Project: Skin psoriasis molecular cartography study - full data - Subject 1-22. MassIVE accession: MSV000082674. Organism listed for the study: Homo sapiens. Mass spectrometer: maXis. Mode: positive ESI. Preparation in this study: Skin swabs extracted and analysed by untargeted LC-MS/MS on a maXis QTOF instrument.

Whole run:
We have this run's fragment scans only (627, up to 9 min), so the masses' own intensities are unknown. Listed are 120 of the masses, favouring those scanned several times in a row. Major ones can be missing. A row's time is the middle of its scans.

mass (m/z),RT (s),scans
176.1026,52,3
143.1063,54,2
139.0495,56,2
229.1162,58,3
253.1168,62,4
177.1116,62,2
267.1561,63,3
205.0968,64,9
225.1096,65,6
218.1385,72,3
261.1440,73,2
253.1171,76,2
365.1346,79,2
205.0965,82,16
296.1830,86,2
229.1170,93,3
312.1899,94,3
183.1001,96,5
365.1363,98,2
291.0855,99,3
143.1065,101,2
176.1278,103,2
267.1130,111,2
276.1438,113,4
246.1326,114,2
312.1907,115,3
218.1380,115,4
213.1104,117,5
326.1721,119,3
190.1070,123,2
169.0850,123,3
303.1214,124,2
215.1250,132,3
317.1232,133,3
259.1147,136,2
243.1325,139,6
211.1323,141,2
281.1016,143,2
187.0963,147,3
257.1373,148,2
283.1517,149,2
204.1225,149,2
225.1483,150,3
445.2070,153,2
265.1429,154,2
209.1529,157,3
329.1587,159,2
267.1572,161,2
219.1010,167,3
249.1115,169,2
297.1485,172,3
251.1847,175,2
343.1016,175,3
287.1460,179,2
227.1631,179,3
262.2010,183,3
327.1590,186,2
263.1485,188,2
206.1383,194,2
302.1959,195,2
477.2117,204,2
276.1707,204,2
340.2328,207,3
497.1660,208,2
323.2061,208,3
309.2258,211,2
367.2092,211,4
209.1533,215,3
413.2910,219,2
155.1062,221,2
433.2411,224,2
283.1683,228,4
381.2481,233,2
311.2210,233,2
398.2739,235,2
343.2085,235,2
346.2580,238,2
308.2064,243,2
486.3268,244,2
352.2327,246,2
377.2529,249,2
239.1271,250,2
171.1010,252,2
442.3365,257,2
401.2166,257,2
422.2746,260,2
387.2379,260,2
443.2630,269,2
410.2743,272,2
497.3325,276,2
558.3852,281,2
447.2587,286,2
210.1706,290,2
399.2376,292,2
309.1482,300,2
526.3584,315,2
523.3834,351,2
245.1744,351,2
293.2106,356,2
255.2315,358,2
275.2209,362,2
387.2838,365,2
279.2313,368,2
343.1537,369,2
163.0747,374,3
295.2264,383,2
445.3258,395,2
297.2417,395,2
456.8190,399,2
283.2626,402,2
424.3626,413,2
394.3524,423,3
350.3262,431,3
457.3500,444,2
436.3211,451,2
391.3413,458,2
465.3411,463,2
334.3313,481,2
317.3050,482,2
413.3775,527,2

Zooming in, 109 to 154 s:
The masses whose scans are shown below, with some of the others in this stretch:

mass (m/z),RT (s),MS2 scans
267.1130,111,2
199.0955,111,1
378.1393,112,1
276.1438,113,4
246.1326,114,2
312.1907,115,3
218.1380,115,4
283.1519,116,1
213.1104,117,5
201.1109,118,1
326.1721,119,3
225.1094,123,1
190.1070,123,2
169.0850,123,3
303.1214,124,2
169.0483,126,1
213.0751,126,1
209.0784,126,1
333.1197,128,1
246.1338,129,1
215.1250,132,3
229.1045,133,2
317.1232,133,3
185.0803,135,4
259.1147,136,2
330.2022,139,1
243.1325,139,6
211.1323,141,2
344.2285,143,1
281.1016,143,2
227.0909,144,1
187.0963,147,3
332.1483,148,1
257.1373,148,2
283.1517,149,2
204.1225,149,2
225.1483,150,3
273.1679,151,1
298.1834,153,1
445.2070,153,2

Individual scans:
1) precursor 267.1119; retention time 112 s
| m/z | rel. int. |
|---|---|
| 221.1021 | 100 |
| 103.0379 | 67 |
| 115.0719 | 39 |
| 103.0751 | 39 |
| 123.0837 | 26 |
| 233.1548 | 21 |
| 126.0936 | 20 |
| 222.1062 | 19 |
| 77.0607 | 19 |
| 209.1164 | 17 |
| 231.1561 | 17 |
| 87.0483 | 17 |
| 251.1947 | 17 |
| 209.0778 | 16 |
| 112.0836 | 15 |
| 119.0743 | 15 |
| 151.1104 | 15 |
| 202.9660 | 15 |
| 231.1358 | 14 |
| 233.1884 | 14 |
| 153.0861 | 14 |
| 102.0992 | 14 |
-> Mass differences fit HCl to 231.1358, C2H8NO4P to 126.0936, C6H12O6 to 87.0483. Small ions: 77.0607 C3H9O2+. Formula: undetermined. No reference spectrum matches.

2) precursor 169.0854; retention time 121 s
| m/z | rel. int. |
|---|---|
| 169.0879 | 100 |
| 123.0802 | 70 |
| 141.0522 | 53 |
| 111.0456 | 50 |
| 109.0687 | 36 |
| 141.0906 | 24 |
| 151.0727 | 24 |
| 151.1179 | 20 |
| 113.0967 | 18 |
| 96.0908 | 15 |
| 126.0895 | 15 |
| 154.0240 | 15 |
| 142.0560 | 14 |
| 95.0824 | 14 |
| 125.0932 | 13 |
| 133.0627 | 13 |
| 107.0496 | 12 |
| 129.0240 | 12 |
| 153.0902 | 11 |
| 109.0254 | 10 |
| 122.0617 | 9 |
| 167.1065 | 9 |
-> Likely formula C9H12O3 ([M+H]+, ion C9H13O3+).

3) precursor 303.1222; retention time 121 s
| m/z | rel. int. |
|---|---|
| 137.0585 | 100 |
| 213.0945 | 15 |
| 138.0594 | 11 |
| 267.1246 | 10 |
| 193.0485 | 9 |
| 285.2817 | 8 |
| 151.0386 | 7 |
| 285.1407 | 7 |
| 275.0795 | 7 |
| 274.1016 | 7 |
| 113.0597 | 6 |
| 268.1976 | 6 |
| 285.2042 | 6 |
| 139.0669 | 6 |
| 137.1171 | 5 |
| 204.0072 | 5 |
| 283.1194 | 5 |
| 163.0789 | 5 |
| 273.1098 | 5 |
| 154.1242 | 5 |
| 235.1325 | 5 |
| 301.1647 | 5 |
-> Likely formula C17H18O5 ([M+H]+, ion C17H19O5+). Confidence 0.80.
Peak assignments:
  113.0597 C6H9O2+
  137.0585 C8H9O2+
  151.0386 C8H7O3+
  193.0485 C10H9O4+
  273.1098 C16H17O4+
Possible structures for C17H18O5 [M+H]+ (probability):
  COc1ccc(CCC(=O)c2c(O)cc(C)cc2O)cc1O: 0.10
  none of these: 0.90

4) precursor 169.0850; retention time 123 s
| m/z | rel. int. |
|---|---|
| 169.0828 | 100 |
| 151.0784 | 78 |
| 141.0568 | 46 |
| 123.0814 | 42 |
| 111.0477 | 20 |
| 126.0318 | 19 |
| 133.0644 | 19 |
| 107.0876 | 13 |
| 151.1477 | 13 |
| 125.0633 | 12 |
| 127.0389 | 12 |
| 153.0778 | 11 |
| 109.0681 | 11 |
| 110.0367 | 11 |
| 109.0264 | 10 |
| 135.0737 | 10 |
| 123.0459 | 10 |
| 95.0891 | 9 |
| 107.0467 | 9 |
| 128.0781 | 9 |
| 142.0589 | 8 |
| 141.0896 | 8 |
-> Mass differences fit CO to 141.0896, 2 H2O to 133.0644, C3H6 to 127.0389. Small ions: 123.0814 C8H11O+. Formula: undetermined. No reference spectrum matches.

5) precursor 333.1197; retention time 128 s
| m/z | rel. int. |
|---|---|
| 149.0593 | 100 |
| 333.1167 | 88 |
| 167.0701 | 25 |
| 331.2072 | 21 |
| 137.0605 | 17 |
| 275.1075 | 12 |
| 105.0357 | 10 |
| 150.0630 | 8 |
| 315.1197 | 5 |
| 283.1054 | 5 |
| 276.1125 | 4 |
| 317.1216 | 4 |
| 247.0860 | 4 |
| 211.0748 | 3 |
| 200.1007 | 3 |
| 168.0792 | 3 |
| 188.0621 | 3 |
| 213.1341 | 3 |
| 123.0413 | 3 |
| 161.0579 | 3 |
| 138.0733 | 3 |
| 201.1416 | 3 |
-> Small ions: 137.0605 C8H9O2+. Tentative formulas, best first: C15H17N4O5+, score 0.11. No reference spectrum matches.

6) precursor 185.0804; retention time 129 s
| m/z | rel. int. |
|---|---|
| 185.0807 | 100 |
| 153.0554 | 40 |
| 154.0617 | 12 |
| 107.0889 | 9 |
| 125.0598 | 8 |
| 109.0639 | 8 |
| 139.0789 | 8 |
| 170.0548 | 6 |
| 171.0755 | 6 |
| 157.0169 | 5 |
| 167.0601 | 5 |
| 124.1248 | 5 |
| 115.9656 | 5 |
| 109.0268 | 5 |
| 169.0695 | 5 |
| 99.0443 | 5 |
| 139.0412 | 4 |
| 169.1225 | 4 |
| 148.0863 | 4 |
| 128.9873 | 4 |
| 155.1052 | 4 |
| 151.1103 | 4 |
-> Likely formula C9H12O4 ([M+H]+, ion C9H13O4+).

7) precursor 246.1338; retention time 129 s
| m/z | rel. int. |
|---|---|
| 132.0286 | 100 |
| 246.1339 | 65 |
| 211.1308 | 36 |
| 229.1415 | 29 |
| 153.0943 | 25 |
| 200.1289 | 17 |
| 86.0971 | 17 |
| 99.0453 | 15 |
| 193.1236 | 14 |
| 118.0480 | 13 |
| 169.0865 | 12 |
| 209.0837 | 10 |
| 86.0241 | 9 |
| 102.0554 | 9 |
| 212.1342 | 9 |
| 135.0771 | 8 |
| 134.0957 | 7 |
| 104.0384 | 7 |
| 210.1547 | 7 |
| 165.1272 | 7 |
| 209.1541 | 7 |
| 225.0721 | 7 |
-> Ion formula probably C11H20NO5+. Confidence 0.59.
Peak assignments:
  86.0241 C3H4NO2+
  86.0971 C5H12N+
  102.0554 C4H8NO2+
  132.0286 C4H6NO4+
  134.0957 C9H12N+
  169.0865 C9H13O3+
  200.1289 C10H18NO3+
  246.1339 C11H20NO5+ (precursor)

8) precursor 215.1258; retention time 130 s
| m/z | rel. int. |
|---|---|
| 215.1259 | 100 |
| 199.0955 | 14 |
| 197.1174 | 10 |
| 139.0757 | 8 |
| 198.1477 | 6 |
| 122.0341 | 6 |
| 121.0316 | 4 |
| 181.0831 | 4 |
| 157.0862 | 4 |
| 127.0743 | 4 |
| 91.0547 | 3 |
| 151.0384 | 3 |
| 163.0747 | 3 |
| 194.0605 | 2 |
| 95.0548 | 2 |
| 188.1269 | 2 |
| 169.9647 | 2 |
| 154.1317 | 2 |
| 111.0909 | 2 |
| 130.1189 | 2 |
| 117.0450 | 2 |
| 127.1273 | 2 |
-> Ion formula probably C9H20NaO4+. Another ion of the same compound would help confirm this.

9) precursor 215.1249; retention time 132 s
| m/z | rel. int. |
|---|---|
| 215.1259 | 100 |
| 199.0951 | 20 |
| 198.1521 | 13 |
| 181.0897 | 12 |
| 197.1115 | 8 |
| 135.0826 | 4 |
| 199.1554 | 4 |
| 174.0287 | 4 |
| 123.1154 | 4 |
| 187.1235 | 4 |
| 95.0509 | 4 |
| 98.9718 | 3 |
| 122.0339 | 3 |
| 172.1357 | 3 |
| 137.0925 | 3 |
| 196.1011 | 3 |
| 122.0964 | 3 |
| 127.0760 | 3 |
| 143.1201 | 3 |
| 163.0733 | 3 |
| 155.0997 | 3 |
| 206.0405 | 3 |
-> Ion formula probably C9H20NaO4+. Another ion of the same compound would help confirm this.

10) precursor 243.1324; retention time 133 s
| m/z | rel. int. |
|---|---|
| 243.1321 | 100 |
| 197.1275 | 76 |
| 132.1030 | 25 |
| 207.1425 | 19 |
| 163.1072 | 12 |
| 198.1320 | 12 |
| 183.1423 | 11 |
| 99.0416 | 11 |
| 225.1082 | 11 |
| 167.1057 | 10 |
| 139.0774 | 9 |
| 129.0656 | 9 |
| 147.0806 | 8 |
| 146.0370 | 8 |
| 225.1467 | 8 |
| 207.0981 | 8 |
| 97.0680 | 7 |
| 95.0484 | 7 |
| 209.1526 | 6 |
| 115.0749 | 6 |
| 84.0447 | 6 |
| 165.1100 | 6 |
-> Likely formula C11H18N2O4 ([M+H]+, ion C11H19N2O4+). Confidence 0.78. Likely class: Carboxylic acids and derivatives. This scan alone may not settle the call.
Peak assignments:
  84.0447 C4H6NO+
  95.0484 C6H7O+
  115.0749 C6H11O2+
  129.0656 C5H9N2O2+
  146.0370 C9H6O2+•
  147.0806 C10H11O+
  163.1072 C6H15N2O3+
  167.1057 C10H15O2+
  197.1275 C10H17N2O2+
  243.1321 C11H19N2O4+ (precursor)
Possible structures for C11H18N2O4 [M+H]+ (probability):
  Pyroglutamylleucine, CC(C)CC(NC(=O)C1CCC(=O)N1)C(=O)O: 0.34
  PyroglutamylIsoleucine, CCC(C)C(NC(=O)C1CCC(=O)N1)C(=O)O: 0.14
  2-[(5-oxopyrrolidine-2-carbonyl)amino]hexanoic acid, CCCCC(NC(=O)C1CCC(=O)N1)C(=O)O: 0.04
  none of these: 0.48

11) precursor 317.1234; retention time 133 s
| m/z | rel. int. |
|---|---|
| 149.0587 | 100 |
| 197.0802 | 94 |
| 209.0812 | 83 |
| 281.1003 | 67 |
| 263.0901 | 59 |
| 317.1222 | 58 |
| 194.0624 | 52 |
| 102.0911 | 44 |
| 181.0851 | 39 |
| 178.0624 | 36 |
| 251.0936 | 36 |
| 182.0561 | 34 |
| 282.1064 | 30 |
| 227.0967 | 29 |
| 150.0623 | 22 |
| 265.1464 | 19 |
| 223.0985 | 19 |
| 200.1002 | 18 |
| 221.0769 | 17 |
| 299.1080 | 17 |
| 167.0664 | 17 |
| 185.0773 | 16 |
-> Likely formula C14H20O8 ([M+H]+, ion C14H21O8+). Confidence 0.86.
Peak assignments:
  149.0587 C9H9O2+
  178.0624 C10H10O3+•
  181.0851 C10H13O3+
  182.0561 C9H10O4+•
  197.0802 C10H13O4+
  209.0812 C11H13O4+
  263.0901 C14H15O5+
  281.1003 C14H17O6+
  317.1222 C14H21O8+ (precursor)

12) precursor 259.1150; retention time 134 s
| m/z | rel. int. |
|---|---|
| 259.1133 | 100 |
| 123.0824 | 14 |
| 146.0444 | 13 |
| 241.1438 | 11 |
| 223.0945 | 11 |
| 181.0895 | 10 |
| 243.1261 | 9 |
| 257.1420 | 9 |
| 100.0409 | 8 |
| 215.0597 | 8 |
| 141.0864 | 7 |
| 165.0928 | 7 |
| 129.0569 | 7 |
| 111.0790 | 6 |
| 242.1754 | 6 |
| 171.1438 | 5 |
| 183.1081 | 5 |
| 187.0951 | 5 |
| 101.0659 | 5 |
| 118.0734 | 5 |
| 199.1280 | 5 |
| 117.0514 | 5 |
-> Ion formula probably C10H20NaO6+. Another ion of the same compound would help confirm this.

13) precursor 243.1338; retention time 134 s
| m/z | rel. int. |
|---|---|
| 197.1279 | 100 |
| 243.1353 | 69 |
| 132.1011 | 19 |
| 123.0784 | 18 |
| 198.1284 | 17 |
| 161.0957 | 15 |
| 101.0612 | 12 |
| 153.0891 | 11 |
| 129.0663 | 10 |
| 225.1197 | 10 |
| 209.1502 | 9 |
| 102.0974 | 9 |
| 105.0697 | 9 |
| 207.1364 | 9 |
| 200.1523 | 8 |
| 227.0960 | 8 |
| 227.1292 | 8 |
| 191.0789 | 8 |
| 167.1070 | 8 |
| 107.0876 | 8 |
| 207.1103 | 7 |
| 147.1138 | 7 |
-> Likely formula C11H18N2O4 ([M+H]+, ion C11H19N2O4+). Confidence 0.81. Likely class: Carboxylic acids and derivatives.
Peak assignments:
  105.0697 C8H9+
  129.0663 C5H9N2O2+
  132.1011 C6H14NO2+
  167.1070 C10H15O2+
  197.1279 C10H17N2O2+
  243.1353 C11H19N2O4+ (precursor)
Possible structures for C11H18N2O4 [M+H]+ (probability):
  Pyroglutamylleucine, CC(C)CC(NC(=O)C1CCC(=O)N1)C(=O)O: 0.26
  PyroglutamylIsoleucine, CCC(C)C(NC(=O)C1CCC(=O)N1)C(=O)O: 0.06
  none of these: 0.68

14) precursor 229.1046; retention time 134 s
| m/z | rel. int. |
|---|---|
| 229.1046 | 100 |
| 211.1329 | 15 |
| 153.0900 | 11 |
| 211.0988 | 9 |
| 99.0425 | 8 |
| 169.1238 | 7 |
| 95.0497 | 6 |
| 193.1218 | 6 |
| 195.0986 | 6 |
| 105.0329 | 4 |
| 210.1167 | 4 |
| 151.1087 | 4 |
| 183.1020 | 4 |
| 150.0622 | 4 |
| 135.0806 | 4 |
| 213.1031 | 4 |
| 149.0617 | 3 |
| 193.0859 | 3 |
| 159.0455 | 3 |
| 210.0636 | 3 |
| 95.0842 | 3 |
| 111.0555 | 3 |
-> Ion formula C9H18NaO5+; adduct and structure open. Another ion of the same compound would help confirm this.

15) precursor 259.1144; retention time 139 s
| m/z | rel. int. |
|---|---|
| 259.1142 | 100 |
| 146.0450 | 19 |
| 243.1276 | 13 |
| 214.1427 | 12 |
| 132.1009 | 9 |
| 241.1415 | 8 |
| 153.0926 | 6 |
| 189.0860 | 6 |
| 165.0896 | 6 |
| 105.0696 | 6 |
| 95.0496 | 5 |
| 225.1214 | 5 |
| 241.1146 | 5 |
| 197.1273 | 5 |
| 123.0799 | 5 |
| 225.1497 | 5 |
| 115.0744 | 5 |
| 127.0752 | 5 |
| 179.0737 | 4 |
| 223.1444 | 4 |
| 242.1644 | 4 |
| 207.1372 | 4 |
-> Ion formula probably C10H20NaO6+. Another ion of the same compound would help confirm this.

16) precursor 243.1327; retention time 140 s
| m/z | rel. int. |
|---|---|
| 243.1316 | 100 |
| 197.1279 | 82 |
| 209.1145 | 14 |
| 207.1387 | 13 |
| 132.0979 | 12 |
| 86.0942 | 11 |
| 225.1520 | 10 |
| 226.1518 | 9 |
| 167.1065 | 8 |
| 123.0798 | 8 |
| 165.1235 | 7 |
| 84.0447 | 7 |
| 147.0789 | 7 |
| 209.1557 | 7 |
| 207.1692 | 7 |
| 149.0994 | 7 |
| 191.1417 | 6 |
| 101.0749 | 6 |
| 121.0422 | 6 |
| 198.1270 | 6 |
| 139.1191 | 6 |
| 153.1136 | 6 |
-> Ion formula probably C11H19N2O4+. Confidence 0.59. Likely class: Carboxylic acids and derivatives.
Peak assignments:
  84.0447 C4H6NO+
  123.0798 C8H11O+
  167.1065 C10H15O2+
  197.1279 C10H17N2O2+
  243.1316 C11H19N2O4+ (precursor)
Possible structures for C11H18N2O4 [M+H]+ (probability):
  Pyroglutamylleucine, CC(C)CC(NC(=O)C1CCC(=O)N1)C(=O)O: 0.38
  PyroglutamylIsoleucine, CCC(C)C(NC(=O)C1CCC(=O)N1)C(=O)O: 0.04
  none of these: 0.58

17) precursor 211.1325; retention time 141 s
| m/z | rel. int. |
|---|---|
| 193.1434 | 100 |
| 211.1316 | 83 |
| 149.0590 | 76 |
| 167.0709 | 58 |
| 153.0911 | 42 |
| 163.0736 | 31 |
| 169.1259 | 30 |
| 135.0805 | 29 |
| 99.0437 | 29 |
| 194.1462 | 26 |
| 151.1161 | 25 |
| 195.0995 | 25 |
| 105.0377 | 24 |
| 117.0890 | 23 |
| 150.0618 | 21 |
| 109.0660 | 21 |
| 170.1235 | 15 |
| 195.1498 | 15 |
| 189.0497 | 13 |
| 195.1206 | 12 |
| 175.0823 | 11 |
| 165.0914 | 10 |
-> Ion formula C12H19O3+; adduct and structure open.

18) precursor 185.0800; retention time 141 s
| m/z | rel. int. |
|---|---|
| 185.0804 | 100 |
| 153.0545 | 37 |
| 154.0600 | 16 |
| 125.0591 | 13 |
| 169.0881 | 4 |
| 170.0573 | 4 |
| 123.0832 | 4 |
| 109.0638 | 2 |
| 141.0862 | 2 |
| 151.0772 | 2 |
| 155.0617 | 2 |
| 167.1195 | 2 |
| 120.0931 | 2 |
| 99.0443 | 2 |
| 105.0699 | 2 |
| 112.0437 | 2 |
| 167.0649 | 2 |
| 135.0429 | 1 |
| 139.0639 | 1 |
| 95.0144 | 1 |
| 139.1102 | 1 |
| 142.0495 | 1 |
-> Likely formula C9H12O4 ([M+H]+, ion C9H13O4+). This scan alone may not settle the call. Confidence 0.78.
Peak assignments:
  99.0443 C5H7O2+
  105.0699 C8H9+
  109.0638 C7H9O+
  125.0591 C7H9O2+
  135.0429 C8H7O2+
  153.0545 C8H9O3+
  170.0573 C8H10O4+•
  185.0804 C9H13O4+ (precursor)
Possible structures for C9H12O4 [M+H]+ (probability):
  2,4,5-trimethoxyphenol, COc1cc(OC)c(OC)cc1O: 0.04
  2,3,5-trimethoxyphenol, COc1cc(O)c(OC)c(OC)c1: 0.04
  3,4,5-Trimethoxyphenol, COc1cc(O)cc(OC)c1OC: 0.03
  none of these: 0.89

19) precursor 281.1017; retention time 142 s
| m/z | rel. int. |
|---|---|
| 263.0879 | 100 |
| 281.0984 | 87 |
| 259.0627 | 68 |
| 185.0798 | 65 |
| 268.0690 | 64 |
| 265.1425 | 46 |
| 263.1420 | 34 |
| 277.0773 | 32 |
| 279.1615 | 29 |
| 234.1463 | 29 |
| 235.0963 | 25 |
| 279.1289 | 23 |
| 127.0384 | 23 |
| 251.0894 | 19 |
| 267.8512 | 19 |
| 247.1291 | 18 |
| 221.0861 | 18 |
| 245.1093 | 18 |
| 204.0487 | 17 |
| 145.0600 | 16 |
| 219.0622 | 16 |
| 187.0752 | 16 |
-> Ion formula probably C14H17O6+. This scan alone may not settle the call.

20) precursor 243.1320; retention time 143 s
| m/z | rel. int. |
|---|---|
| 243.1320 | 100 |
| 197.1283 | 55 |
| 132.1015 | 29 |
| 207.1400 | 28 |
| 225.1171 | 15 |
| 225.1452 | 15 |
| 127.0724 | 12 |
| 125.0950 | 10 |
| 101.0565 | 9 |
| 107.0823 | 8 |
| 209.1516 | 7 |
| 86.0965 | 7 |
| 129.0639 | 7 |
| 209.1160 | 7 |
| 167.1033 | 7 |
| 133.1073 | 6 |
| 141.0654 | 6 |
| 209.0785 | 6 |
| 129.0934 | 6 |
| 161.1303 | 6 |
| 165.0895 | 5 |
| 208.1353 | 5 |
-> Likely formula C11H18N2O4 ([M+H]+, ion C11H19N2O4+). This scan alone may not settle the call. Confidence 0.86.
Peak assignments:
  86.0965 C5H12N+
  107.0823 C3H11N2O2+
  125.0950 C8H13O+
  132.1015 C6H14NO2+
  141.0654 C6H9N2O2+
  165.0895 C10H13O2+
  167.1033 C5H15N2O4+
  197.1283 C10H17N2O2+
  243.1320 C11H19N2O4+ (precursor)
Possible structures for C11H18N2O4 [M+H]+ (probability):
  Pyroglutamylleucine, CC(C)CC(NC(=O)C1CCC(=O)N1)C(=O)O: 0.31
  PyroglutamylIsoleucine, CCC(C)C(NC(=O)C1CCC(=O)N1)C(=O)O: 0.05
  none of these: 0.64

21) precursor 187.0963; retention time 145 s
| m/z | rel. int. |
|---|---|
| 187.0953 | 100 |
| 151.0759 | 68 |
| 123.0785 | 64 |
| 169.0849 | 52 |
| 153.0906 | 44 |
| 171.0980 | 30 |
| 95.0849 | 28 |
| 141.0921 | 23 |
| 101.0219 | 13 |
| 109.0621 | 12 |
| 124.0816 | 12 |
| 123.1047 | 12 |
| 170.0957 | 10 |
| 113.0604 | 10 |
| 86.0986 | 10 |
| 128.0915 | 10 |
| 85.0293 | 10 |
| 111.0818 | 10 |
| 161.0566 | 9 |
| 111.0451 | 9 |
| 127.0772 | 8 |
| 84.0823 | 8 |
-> Mass differences fit H2O to 169.0849, 2 H2O to 151.0759. Small ions: 113.0604 C6H9O2+, 111.0451 C6H7O2+, 95.0849 C7H11+, 85.0293 C4H5O2+. Formula: undetermined. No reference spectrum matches.

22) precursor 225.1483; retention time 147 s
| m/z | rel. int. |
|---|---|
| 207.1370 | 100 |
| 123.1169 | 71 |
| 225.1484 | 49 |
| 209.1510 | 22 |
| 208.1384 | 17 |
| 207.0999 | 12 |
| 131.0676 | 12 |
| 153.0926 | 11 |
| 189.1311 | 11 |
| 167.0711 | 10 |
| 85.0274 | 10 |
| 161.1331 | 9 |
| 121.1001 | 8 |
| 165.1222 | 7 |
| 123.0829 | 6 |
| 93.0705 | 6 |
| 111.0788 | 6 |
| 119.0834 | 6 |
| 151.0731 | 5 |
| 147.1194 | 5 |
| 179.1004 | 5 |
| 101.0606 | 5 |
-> Likely formula C13H20O3 ([M+H]+, ion C13H21O3+). Confidence 0.74.
Peak assignments:
  85.0274 C4H5O2+
  93.0705 C7H9+
  101.0606 C5H9O2+
  121.1001 C9H13+
  123.1169 C9H15+
  161.1331 C12H17+
  167.0711 C9H11O3+
  207.1370 C13H19O2+
  225.1484 C13H21O3+ (precursor)
Possible structures for C13H20O3 [M+H]+ (probability):
  CC(=O)C=CC12CC(O)CC(C)(C)C1(C)O2: 0.07
  CC(=O)C=CC12OC1(C)CC(O)CC2(C)C: 0.06
  none of these: 0.87

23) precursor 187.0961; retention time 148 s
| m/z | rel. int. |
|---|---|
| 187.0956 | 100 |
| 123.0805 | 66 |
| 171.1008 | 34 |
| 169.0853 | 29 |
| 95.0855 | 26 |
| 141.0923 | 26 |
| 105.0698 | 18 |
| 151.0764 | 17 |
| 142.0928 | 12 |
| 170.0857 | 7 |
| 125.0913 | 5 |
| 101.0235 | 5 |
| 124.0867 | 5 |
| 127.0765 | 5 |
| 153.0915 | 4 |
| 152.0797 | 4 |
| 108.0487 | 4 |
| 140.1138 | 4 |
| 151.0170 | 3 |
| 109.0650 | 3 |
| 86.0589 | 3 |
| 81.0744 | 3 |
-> Likely formula C9H14O4 ([M+H]+, ion C9H15O4+). Confidence 0.89.
Peak assignments:
  95.0855 C7H11+
  101.0235 C4H5O3+
  105.0698 C8H9+
  109.0650 C7H9O+
  123.0805 C8H11O+
  169.0853 C9H13O3+
  187.0956 C9H15O4+ (precursor)

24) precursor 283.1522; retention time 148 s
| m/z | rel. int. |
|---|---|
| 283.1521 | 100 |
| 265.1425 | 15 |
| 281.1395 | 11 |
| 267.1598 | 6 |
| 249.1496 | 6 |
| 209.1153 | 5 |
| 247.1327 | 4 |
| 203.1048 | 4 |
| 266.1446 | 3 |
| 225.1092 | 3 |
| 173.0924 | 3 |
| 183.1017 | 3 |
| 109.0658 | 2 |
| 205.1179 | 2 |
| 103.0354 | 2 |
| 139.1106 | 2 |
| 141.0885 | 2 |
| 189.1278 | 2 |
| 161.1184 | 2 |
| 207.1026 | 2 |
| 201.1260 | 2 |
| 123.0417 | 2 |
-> Ion formula probably C15H23O5+. This scan alone may not settle the call.

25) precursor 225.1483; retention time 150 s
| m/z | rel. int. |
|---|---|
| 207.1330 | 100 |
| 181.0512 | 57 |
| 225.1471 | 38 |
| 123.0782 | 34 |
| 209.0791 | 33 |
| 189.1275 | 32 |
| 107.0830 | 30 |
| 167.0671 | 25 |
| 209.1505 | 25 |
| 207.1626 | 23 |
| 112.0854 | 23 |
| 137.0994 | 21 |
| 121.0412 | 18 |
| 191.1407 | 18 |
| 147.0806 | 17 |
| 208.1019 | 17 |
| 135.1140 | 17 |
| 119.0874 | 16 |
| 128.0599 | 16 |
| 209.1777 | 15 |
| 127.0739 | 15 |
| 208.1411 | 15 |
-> Ion formula probably C13H21O3+. Much of the strong signal is not assigned to this ion.

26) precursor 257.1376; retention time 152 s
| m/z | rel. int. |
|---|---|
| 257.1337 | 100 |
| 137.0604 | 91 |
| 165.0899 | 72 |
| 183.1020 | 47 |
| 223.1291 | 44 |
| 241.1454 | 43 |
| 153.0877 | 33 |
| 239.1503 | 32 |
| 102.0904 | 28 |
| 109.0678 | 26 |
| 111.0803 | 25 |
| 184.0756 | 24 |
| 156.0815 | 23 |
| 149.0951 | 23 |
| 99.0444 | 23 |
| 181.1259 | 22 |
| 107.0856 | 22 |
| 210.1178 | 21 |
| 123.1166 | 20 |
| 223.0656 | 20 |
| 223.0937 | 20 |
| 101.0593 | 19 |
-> Mass differences fit C6H10O4 to 111.0803. Small ions: 123.1166 C9H15+, 107.0856 C8H11+. Formula: undetermined. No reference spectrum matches.

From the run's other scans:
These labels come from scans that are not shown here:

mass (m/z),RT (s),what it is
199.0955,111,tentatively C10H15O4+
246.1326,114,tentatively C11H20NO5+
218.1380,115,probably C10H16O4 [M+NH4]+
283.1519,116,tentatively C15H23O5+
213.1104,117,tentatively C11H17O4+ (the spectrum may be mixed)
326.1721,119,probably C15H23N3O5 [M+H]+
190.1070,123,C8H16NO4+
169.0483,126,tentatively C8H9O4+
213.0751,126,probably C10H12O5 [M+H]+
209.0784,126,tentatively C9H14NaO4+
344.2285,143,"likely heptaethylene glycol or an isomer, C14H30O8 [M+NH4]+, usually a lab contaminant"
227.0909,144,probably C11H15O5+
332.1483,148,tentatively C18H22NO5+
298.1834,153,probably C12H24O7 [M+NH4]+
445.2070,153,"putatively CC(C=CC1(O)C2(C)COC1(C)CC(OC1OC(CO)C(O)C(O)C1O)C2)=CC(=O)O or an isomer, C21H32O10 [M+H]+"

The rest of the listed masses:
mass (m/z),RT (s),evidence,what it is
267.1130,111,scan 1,unknown
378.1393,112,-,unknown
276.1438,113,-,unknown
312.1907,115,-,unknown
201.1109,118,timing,probably [M+H]+ of the molecule that gives 218.1380 (C10H16O4)
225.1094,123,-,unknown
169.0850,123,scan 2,probably C9H12O3 [M+H]+
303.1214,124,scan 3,probably C17H18O5 [M+H]+
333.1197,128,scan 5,unknown
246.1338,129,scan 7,tentatively C11H20NO5+
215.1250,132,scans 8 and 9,tentatively C9H20NaO4+
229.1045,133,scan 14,probably C9H18NaO5+
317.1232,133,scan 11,probably C14H20O8 [M+H]+
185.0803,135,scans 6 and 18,probably C9H12O4 [M+H]+
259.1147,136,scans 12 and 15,tentatively C10H20NaO6+
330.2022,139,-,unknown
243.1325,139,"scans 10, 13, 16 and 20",probably C11H18N2O4 [M+H]+
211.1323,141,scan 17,probably C12H19O3+
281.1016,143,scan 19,tentatively C14H17O6+
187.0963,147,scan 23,probably C9H14O4 [M+H]+
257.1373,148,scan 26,unknown
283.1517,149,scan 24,tentatively C15H23O5+
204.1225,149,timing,probably [M+NH4]+ of the molecule that gives 187.0963 (C9H14O4)
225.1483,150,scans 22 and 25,probably C13H20O3 [M+H]+
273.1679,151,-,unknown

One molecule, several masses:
- At 115 s, 2 masses probably come from one molecule, C10H16O4: 218.1380 [M+NH4]+ and 201.1109 [M+H]+.
- At 147 s, 2 masses probably come from one molecule, C9H14O4: 187.0963 [M+H]+ and 204.1225 [M+NH4]+.